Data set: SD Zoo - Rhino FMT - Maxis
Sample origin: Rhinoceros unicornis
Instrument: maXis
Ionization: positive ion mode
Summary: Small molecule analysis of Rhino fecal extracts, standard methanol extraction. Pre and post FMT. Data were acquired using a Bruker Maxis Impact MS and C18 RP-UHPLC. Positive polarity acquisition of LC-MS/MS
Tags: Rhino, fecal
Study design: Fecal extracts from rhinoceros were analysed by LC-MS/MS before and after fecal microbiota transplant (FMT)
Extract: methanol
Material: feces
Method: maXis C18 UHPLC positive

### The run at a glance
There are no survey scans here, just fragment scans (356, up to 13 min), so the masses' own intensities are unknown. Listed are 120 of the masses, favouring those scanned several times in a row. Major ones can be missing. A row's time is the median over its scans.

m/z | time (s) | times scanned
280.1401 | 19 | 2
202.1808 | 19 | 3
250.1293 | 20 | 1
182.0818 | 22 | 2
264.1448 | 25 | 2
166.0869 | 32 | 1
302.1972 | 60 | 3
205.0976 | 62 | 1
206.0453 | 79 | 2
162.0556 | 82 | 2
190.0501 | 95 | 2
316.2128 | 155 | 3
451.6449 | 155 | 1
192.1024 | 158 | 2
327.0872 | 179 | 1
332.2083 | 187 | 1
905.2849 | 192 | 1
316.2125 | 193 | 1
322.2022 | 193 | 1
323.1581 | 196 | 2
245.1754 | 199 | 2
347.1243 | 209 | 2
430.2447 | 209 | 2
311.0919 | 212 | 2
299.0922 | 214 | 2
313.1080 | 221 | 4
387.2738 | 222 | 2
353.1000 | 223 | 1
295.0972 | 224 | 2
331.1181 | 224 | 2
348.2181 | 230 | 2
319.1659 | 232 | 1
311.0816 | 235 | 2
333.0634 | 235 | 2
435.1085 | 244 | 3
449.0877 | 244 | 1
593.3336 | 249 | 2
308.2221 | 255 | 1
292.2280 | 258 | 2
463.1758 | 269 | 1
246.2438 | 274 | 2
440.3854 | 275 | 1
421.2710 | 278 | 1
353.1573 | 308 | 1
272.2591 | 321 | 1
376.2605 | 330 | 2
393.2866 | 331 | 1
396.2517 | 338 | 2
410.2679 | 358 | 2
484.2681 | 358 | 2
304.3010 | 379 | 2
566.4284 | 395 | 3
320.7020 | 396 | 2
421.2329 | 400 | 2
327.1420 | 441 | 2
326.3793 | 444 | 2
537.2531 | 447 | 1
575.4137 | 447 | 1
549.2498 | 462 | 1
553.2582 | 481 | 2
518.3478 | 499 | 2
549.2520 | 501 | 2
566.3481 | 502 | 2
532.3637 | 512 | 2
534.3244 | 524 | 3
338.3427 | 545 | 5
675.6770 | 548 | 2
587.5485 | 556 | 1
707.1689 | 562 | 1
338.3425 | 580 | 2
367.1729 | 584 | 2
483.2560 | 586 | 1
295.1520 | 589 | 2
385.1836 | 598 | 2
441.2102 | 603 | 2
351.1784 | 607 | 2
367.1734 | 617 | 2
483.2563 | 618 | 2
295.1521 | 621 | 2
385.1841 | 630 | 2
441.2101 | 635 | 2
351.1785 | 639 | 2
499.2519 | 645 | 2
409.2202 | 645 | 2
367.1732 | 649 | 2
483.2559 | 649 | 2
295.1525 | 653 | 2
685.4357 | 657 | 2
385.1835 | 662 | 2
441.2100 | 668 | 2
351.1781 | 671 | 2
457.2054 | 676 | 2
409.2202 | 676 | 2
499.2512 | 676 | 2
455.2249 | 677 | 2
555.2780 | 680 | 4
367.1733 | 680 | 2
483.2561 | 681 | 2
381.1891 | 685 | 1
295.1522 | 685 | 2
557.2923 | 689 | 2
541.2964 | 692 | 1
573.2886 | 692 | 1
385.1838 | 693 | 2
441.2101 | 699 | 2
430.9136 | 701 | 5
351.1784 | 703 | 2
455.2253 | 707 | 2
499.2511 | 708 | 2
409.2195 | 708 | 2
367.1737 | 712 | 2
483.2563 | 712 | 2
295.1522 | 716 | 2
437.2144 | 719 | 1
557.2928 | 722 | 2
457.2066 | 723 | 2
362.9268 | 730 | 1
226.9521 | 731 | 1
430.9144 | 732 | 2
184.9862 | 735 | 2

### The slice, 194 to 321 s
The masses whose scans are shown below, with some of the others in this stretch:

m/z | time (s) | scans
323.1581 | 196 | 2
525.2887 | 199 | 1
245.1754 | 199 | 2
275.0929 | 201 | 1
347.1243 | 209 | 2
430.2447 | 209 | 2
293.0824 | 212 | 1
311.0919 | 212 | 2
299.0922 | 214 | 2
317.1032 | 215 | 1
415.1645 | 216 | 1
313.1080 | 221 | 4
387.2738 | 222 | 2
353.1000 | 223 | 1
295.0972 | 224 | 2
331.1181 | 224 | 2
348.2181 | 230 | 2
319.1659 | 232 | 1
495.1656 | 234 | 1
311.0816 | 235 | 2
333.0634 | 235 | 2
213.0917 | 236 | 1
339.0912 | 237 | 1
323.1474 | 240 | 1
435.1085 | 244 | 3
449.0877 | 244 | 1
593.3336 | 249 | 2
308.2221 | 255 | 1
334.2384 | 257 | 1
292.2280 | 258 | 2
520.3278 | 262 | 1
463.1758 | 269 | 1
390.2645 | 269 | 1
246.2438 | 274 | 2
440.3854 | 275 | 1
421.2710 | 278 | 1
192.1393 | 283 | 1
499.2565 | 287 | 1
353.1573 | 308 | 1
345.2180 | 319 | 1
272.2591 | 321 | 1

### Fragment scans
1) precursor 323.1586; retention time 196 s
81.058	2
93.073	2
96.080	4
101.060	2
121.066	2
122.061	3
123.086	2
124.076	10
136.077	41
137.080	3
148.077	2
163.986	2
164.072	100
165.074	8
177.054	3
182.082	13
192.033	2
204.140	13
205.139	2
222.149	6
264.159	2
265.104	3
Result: The ion is C16H23N2O5+. Confidence 0.98.
Peaks: 222.149 C13H20NO2+; 204.140 C13H18NO+; 182.082 C9H12NO3+; 164.072 C9H10NO2+; 136.077 C8H10NO+; 124.076 C7H10NO+; 96.080 C6H10N+

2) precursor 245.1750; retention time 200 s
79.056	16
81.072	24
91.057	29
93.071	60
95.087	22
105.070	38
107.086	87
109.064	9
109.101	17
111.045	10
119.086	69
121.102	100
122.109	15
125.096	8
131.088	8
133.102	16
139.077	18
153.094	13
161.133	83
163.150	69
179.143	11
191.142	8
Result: Ion C13H25O4+, likely [M+H]+ of C13H24O4; structure open. Confidence 0.94.
Peaks: 191.142 C13H19O+ loss of 3 H2O; 179.143 C12H19O+; 163.150 C12H19+; 161.133 C12H17+; 133.102 C10H13+; 131.088 C10H11+; 125.096 C8H13O+; 121.102 C9H13+; 119.086 C9H11+; 111.045 C6H7O2+; 109.101 C8H13+; 109.064 C7H9O+; 107.086 C8H11+; 105.070 C8H9+; 95.087 C7H11+; 93.071 C7H9+; 81.072 C6H9+; 79.056 C6H7+

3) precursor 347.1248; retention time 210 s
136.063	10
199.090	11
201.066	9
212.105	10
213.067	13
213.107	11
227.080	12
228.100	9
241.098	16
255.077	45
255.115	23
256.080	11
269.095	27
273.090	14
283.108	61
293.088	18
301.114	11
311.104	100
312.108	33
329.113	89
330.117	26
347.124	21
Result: Ion C17H19N2O6+, likely [M+H]+ of C17H18N2O6; structure open. Confidence 0.92.
Peaks: 347.124 precursor; 329.113 C17H17N2O5+ loss of H2O; 311.104 C17H15N2O4+ loss of 2 H2O; 283.108 C16H15N2O3+ loss of CH2O2 + H2O; 273.090 C14H13N2O4+ loss of C3H6O2; 269.095 C15H13N2O3+ loss of C2H6O3; 255.115 C15H15N2O2+ loss of C2H4O4; 255.077 C14H11N2O3+ loss of C3H8O3; 241.098 C14H13N2O2+; 213.067 C12H9N2O2+; 201.066 C11H9N2O2+

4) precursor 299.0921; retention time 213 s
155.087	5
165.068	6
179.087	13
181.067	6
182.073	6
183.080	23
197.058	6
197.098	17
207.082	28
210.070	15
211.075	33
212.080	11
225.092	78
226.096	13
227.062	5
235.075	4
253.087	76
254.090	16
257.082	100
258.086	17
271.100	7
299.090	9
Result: The ion is C17H15O5+. Confidence 1.00.
Peaks: 299.090 precursor; 271.100 C16H15O4+ loss of CO; 257.082 C15H13O4+ loss of C2H2O; 253.087 C16H13O3+ loss of CH2O2; 235.075 C16H11O2+ loss of CH2O2 + H2O; 225.092 C15H13O2+ loss of C2H2O3; 211.075 C14H11O2+ loss of C3H4O3; 207.082 C15H11O+ loss of C2H4O4; 197.098 C14H13O+; 183.080 C13H11O+; 181.067 C13H9O+; 179.087 C14H11+; 155.087 C12H11+

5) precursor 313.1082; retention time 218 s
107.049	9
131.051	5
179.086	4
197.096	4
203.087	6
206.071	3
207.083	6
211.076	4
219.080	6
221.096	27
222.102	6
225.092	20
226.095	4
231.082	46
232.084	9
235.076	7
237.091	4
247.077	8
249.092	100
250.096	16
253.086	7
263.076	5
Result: Ion C18H17O5+, likely [M+H]+ of C18H16O5; structure open. Confidence 0.97.
Peaks: 253.086 C16H13O3+ loss of C2H4O2; 249.092 C17H13O2+ loss of CH2O2 + H2O; 247.077 C17H11O2+; 235.076 C16H11O2+ loss of C2H6O3; 231.082 C17H11O+; 225.092 C15H13O2+ loss of C3H4O3; 221.096 C16H13O+ loss of C2H4O4; 219.080 C16H11O+ loss of C2H6O4; 211.076 C14H11O2+; 207.083 C15H11O+; 203.087 C16H11+; 131.051 C9H7O+; 107.049 C7H7O+

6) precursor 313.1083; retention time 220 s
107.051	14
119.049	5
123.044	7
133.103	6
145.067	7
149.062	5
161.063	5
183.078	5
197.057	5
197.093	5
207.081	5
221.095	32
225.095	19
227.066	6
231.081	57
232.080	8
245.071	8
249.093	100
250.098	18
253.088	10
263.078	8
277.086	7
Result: Ion C18H17O5+, likely [M+H]+ of C18H16O5; structure open. Confidence 0.93.
Peaks: 277.086 C18H13O3+ loss of 2 H2O; 253.088 C16H13O3+ loss of C2H4O2; 249.093 C17H13O2+ loss of CH2O2 + H2O; 231.081 C17H11O+; 221.095 C16H13O+ loss of C2H4O4; 207.081 C15H11O+; 149.062 C9H9O2+; 145.067 C10H9O+; 133.103 C10H13+; 119.049 C8H7O+; 107.051 C7H7O+

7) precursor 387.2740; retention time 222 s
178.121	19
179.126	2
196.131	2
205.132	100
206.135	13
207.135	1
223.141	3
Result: The ion is C20H36N4NaO2+. Confidence 0.98.
Peaks: 205.132 C10H18N2NaO+; 178.121 C9H17NNaO+

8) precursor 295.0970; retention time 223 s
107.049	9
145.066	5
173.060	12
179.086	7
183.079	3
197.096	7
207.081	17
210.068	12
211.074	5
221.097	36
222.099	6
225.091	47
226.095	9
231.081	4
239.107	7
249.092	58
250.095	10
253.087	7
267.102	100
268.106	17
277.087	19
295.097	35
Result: The ion is C18H15O4+. Confidence 1.00.
Peaks: 295.097 precursor; 277.087 C18H13O3+ loss of H2O; 267.102 C17H15O3+ loss of CO; 253.087 C16H13O3+ loss of C2H2O; 249.092 C17H13O2+ loss of CH2O2; 239.107 C16H15O2+ loss of C2O2; 225.091 C15H13O2+ loss of C3H2O2; 221.097 C16H13O+ loss of C2H2O3; 211.074 C14H11O2+ loss of C4H4O2; 207.081 C15H11O+ loss of C3H4O3; 197.096 C14H13O+ loss of C4H2O3; 179.086 C14H11+; 173.060 C11H9O2+; 145.066 C10H9O+; 107.049 C7H7O+

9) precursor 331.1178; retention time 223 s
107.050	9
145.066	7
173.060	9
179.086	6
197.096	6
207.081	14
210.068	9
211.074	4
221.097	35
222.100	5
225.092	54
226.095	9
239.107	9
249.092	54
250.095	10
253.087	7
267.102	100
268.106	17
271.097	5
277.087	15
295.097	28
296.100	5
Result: Ion C18H19O6+, likely [M+H]+ of C18H18O6; structure open. Confidence 1.00.
Peaks: 295.097 C18H15O4+ loss of 2 H2O; 277.087 C18H13O3+ loss of 3 H2O; 271.097 C16H15O4+ loss of C2H4O2; 267.102 C17H15O3+ loss of CH2O2 + H2O; 253.087 C16H13O3+ loss of C2H6O3; 249.092 C17H13O2+; 239.107 C16H15O2+ loss of C2H4O4; 225.092 C15H13O2+; 221.097 C16H13O+; 207.081 C15H11O+; 197.096 C14H13O+; 179.086 C14H11+; 173.060 C11H9O2+; 145.066 C10H9O+; 107.050 C7H7O+

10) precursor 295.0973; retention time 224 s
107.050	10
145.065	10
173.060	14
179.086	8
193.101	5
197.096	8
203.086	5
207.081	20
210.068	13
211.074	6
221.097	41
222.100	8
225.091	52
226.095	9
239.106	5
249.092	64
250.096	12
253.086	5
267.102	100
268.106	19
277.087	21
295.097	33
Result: Comes out with scan 9, and together they fit one molecule, C18H18O6, as [M+H]+ there and [M+H-2H2O]+ here. That would make the ion C18H15O4+.
Peaks: 295.097 precursor; 277.087 C18H13O3+ loss of H2O; 267.102 C17H15O3+ loss of CO; 253.086 C16H13O3+ loss of C2H2O; 249.092 C17H13O2+ loss of CH2O2; 239.106 C16H15O2+ loss of C2O2; 225.091 C15H13O2+ loss of C3H2O2; 221.097 C16H13O+ loss of C2H2O3; 207.081 C15H11O+ loss of C3H4O3; 203.086 C16H11+ loss of C2H4O4; 197.096 C14H13O+ loss of C4H2O3; 193.101 C15H13+; 179.086 C14H11+; 173.060 C11H9O2+; 145.065 C10H9O+; 107.050 C7H7O+

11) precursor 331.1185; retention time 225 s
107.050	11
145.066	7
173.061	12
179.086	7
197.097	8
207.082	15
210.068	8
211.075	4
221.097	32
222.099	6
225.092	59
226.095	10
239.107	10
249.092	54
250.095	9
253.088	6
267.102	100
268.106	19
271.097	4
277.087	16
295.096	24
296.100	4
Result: Ion C18H19O6+, likely [M+H]+ of C18H18O6; structure open. Confidence 1.00.
Peaks: 295.096 C18H15O4+ loss of 2 H2O; 277.087 C18H13O3+ loss of 3 H2O; 271.097 C16H15O4+ loss of C2H4O2; 267.102 C17H15O3+ loss of CH2O2 + H2O; 253.088 C16H13O3+ loss of C2H6O3; 249.092 C17H13O2+; 239.107 C16H15O2+ loss of C2H4O4; 225.092 C15H13O2+; 221.097 C16H13O+; 211.075 C14H11O2+; 207.082 C15H11O+; 197.097 C14H13O+; 179.086 C14H11+; 173.061 C11H9O2+; 145.066 C10H9O+; 107.050 C7H7O+

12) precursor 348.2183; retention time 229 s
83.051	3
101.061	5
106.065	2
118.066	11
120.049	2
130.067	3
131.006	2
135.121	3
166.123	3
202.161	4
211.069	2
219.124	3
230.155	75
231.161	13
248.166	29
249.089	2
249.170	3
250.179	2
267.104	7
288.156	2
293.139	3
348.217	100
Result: The ion is C20H30NO4+. Confidence 0.99.
Peaks: 348.217 precursor; 248.166 C15H22NO2+; 231.161 C12H23O4+; 230.155 C15H20NO+; 202.161 C14H20N+; 166.123 C10H16NO+; 118.066 C8H8N+; 101.061 C5H9O2+

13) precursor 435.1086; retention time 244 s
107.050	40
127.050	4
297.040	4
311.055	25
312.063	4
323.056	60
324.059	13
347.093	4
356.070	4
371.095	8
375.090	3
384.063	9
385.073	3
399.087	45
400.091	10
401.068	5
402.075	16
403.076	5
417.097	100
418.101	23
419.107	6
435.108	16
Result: Ion C24H19O8+, likely [M+H]+ of C24H18O8; structure open. Confidence 0.94.
Peaks: 435.108 precursor; 417.097 C24H17O7+ loss of H2O; 401.068 C23H13O7+; 399.087 C24H15O6+ loss of 2 H2O; 371.095 C23H15O5+ loss of CH2O2 + H2O; 323.056 C18H11O6+; 311.055 C17H11O6+; 107.050 C7H7O+

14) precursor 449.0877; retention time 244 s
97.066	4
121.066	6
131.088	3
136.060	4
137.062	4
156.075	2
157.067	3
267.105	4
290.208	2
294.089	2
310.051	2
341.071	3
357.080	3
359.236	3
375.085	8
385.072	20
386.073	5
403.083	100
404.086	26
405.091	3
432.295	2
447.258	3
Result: Ion C24H17O9+, likely [M+H]+ of C24H16O9; structure open. Confidence 0.96.
Peaks: 403.083 C23H15O7+ loss of CH2O2; 385.072 C23H13O6+ loss of CH2O2 + H2O; 375.085 C22H15O6+ loss of C2H2O3; 121.066 C8H9O+
Possible structures for C24H16O9 [M+H]+ (probability): CC(C(=O)O)c1c(O)cc2c(c1C(=O)O)C1(OC(=O)c3ccccc31)c1ccc(O)cc1O2: 4%; 11-O-Demethyl-6-deoxypradinone I, Cc1cc2c(c(O)c1C(=O)O)-c1c(cc3c(c1O)C(=O)c1cc(O)cc(O)c1C3=O)CC2O: 4%; CC(C(=O)O)c1ccc2c(c1C(=O)O)C(=O)OC21c2ccc(O)cc2Oc2cc(O)ccc21: 4%; not listed: 88%

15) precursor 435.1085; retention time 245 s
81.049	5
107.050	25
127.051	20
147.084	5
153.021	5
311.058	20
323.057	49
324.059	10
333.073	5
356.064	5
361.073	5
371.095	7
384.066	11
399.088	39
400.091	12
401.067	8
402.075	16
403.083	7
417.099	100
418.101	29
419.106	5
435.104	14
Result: Ion C24H19O8+, likely [M+H]+ of C24H18O8; structure open. Confidence 0.91.
Peaks: 417.099 C24H17O7+ loss of H2O; 403.083 C23H15O7+ loss of CH4O; 401.067 C23H13O7+; 399.088 C24H15O6+ loss of 2 H2O; 371.095 C23H15O5+ loss of CH2O2 + H2O; 361.073 C21H13O6+ loss of C3H6O2; 323.057 C18H11O6+; 311.058 C17H11O6+; 107.050 C7H7O+

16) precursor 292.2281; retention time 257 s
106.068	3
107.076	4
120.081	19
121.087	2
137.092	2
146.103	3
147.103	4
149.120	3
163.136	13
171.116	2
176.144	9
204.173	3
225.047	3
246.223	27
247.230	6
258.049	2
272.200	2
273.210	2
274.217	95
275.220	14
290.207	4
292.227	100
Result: Ion C18H30NO2+, likely [M+H]+ of C18H29NO2; structure open. Confidence 0.98.
Peaks: 292.227 precursor; 274.217 C18H28NO+ loss of H2O; 246.223 C17H28N+ loss of CH2O2; 176.144 C12H18N+; 120.081 C8H10N+

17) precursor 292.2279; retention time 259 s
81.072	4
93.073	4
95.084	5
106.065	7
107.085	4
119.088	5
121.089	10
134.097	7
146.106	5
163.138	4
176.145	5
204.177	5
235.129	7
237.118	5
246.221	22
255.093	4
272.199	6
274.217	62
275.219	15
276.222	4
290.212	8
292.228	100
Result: Ion C18H30NO2+, likely [M+H]+ of C18H29NO2; structure open. Confidence 0.85.
Peaks: 292.228 precursor; 274.217 C18H28NO+ loss of H2O; 246.221 C17H28N+ loss of CH2O2; 204.177 C14H22N+ loss of C4H8O2; 176.145 C12H18N+; 134.097 C9H12N+; 119.088 C9H11+; 107.085 C8H11+; 106.065 C7H8N+; 81.072 C6H9+

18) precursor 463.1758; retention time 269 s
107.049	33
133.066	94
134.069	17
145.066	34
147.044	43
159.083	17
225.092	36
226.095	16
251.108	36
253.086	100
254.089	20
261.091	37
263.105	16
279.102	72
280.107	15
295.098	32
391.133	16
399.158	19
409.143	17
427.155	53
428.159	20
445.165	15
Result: The ion is C27H27O7+. Confidence 0.95.
Peaks: 445.165 C27H25O6+ loss of H2O; 427.155 C27H23O5+ loss of 2 H2O; 409.143 C27H21O4+ loss of 3 H2O; 399.158 C26H23O4+ loss of CH2O2 + H2O; 391.133 C27H19O3+; 295.098 C18H15O4+; 279.102 C18H15O3+; 261.091 C18H13O2+; 253.086 C16H13O3+; 251.108 C17H15O2+; 225.092 C15H13O2+; 159.083 C11H11O+; 147.044 C9H7O2+; 145.066 C10H9O+; 133.066 C9H9O+; 107.049 C7H7O+

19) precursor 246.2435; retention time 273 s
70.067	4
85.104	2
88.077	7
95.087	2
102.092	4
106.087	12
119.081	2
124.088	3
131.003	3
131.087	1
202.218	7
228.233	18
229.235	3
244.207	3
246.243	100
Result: The ion is C14H32NO2+. Confidence 1.00.
Peaks: 246.243 precursor; 228.233 C14H30NO+ loss of H2O; 202.218 C12H28NO+ loss of C2H4O; 95.087 C7H11+

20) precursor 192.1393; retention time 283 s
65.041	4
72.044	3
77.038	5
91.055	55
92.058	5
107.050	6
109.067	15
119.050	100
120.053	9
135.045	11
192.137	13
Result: The ion is C12H18NO+. Confidence 1.00.
Peaks: 192.137 precursor; 119.050 C8H7O+ loss of C4H11N; 107.050 C7H7O+ loss of C5H11N; 91.055 C7H7+; 77.038 C6H5+

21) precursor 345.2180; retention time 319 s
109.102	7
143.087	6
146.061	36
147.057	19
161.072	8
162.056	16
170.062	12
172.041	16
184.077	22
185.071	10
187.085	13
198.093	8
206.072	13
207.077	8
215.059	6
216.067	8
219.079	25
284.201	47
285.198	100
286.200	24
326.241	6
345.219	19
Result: Ion C20H29N2O3+, likely [M+H]+ of C20H28N2O3; structure open. Confidence 0.83.
Peaks: 345.219 precursor; 285.198 C18H25N2O+ loss of C2H4O2; 284.201 C19H26NO+ loss of CH3NO2; 219.079 C11H11N2O3+; 216.067 C12H10NO3+; 207.077 C10H11N2O3+; 198.093 C13H12NO+; 185.071 C11H9N2O+; 184.077 C12H10NO+; 172.041 C10H6NO2+; 170.062 C11H8NO+; 162.056 C9H8NO2+; 161.072 C9H9N2O+; 147.057 C8H7N2O+; 146.061 C9H8NO+; 143.087 C11H11+; 109.102 C8H13+

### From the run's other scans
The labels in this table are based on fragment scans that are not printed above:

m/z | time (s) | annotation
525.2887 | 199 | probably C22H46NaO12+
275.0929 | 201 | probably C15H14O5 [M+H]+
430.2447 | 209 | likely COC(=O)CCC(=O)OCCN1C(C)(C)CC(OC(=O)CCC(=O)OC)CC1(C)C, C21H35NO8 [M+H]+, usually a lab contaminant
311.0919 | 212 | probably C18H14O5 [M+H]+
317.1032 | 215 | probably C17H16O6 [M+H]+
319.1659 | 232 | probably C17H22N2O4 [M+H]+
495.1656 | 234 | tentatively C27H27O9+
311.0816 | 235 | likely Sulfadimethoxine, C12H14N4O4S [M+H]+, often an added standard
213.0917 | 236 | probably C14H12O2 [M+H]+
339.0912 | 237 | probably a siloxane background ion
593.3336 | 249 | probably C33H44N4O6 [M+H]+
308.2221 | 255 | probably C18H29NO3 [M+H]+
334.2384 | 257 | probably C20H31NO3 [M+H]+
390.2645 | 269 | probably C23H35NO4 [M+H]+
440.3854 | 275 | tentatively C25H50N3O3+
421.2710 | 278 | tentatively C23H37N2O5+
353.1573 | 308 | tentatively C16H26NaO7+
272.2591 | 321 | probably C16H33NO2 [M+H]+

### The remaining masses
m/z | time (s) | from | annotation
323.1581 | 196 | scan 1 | C16H23N2O5+
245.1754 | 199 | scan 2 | probably C13H24O4 [M+H]+
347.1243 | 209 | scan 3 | probably C17H18N2O6 [M+H]+
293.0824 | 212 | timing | probably [M+H-H2O]+ of the molecule that gives 311.0919 (C18H14O5)
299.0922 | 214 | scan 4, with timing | probably [M+H-H2O]+ of the molecule that gives 317.1032 (C17H16O6)
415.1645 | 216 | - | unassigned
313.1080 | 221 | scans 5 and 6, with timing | probably [M+H-H2O]+ of the molecule that gives 331.1181 (C18H18O6)
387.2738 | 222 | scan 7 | C20H36N4NaO2+
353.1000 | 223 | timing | probably [M+Na]+ of the molecule that gives 331.1181 (C18H18O6)
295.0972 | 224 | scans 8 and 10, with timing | probably [M+H-2H2O]+ of the molecule that gives 331.1181 (C18H18O6)
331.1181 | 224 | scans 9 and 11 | probably C18H18O6 [M+H]+
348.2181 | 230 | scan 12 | C20H30NO4+
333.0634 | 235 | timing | probably [M+Na]+ of the molecule that gives 311.0816 (likely Sulfadimethoxine), often an added standard
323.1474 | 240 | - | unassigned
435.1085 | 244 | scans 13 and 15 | probably C24H18O8 [M+H]+
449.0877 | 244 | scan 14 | probably C24H16O9 [M+H]+
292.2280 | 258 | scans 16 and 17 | probably C18H29NO2 [M+H]+
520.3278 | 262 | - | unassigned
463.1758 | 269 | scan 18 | C27H27O7+
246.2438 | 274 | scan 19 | C14H32NO2+
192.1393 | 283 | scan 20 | C12H18NO+
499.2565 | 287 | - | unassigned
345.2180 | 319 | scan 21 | probably C20H28N2O3 [M+H]+

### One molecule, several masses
- At 212 s, 2 masses probably come from one molecule, C18H14O5: 311.0919 [M+H]+ and 293.0824 [M+H-H2O]+.
- At 215 s, 2 masses probably come from one molecule, C17H16O6: 317.1032 [M+H]+ and 299.0922 [M+H-H2O]+.
- At 224 s, 4 masses probably come from one molecule, C18H18O6: 331.1181 [M+H]+, 353.1000 [M+Na]+, 313.1080 [M+H-H2O]+ and 295.0972 [M+H-2H2O]+.
- At 235 s, 2 masses probably come from one molecule, likely Sulfadimethoxine (C12H14N4O4S), often an added standard: 311.0816 [M+H]+ and 333.0634 [M+Na]+.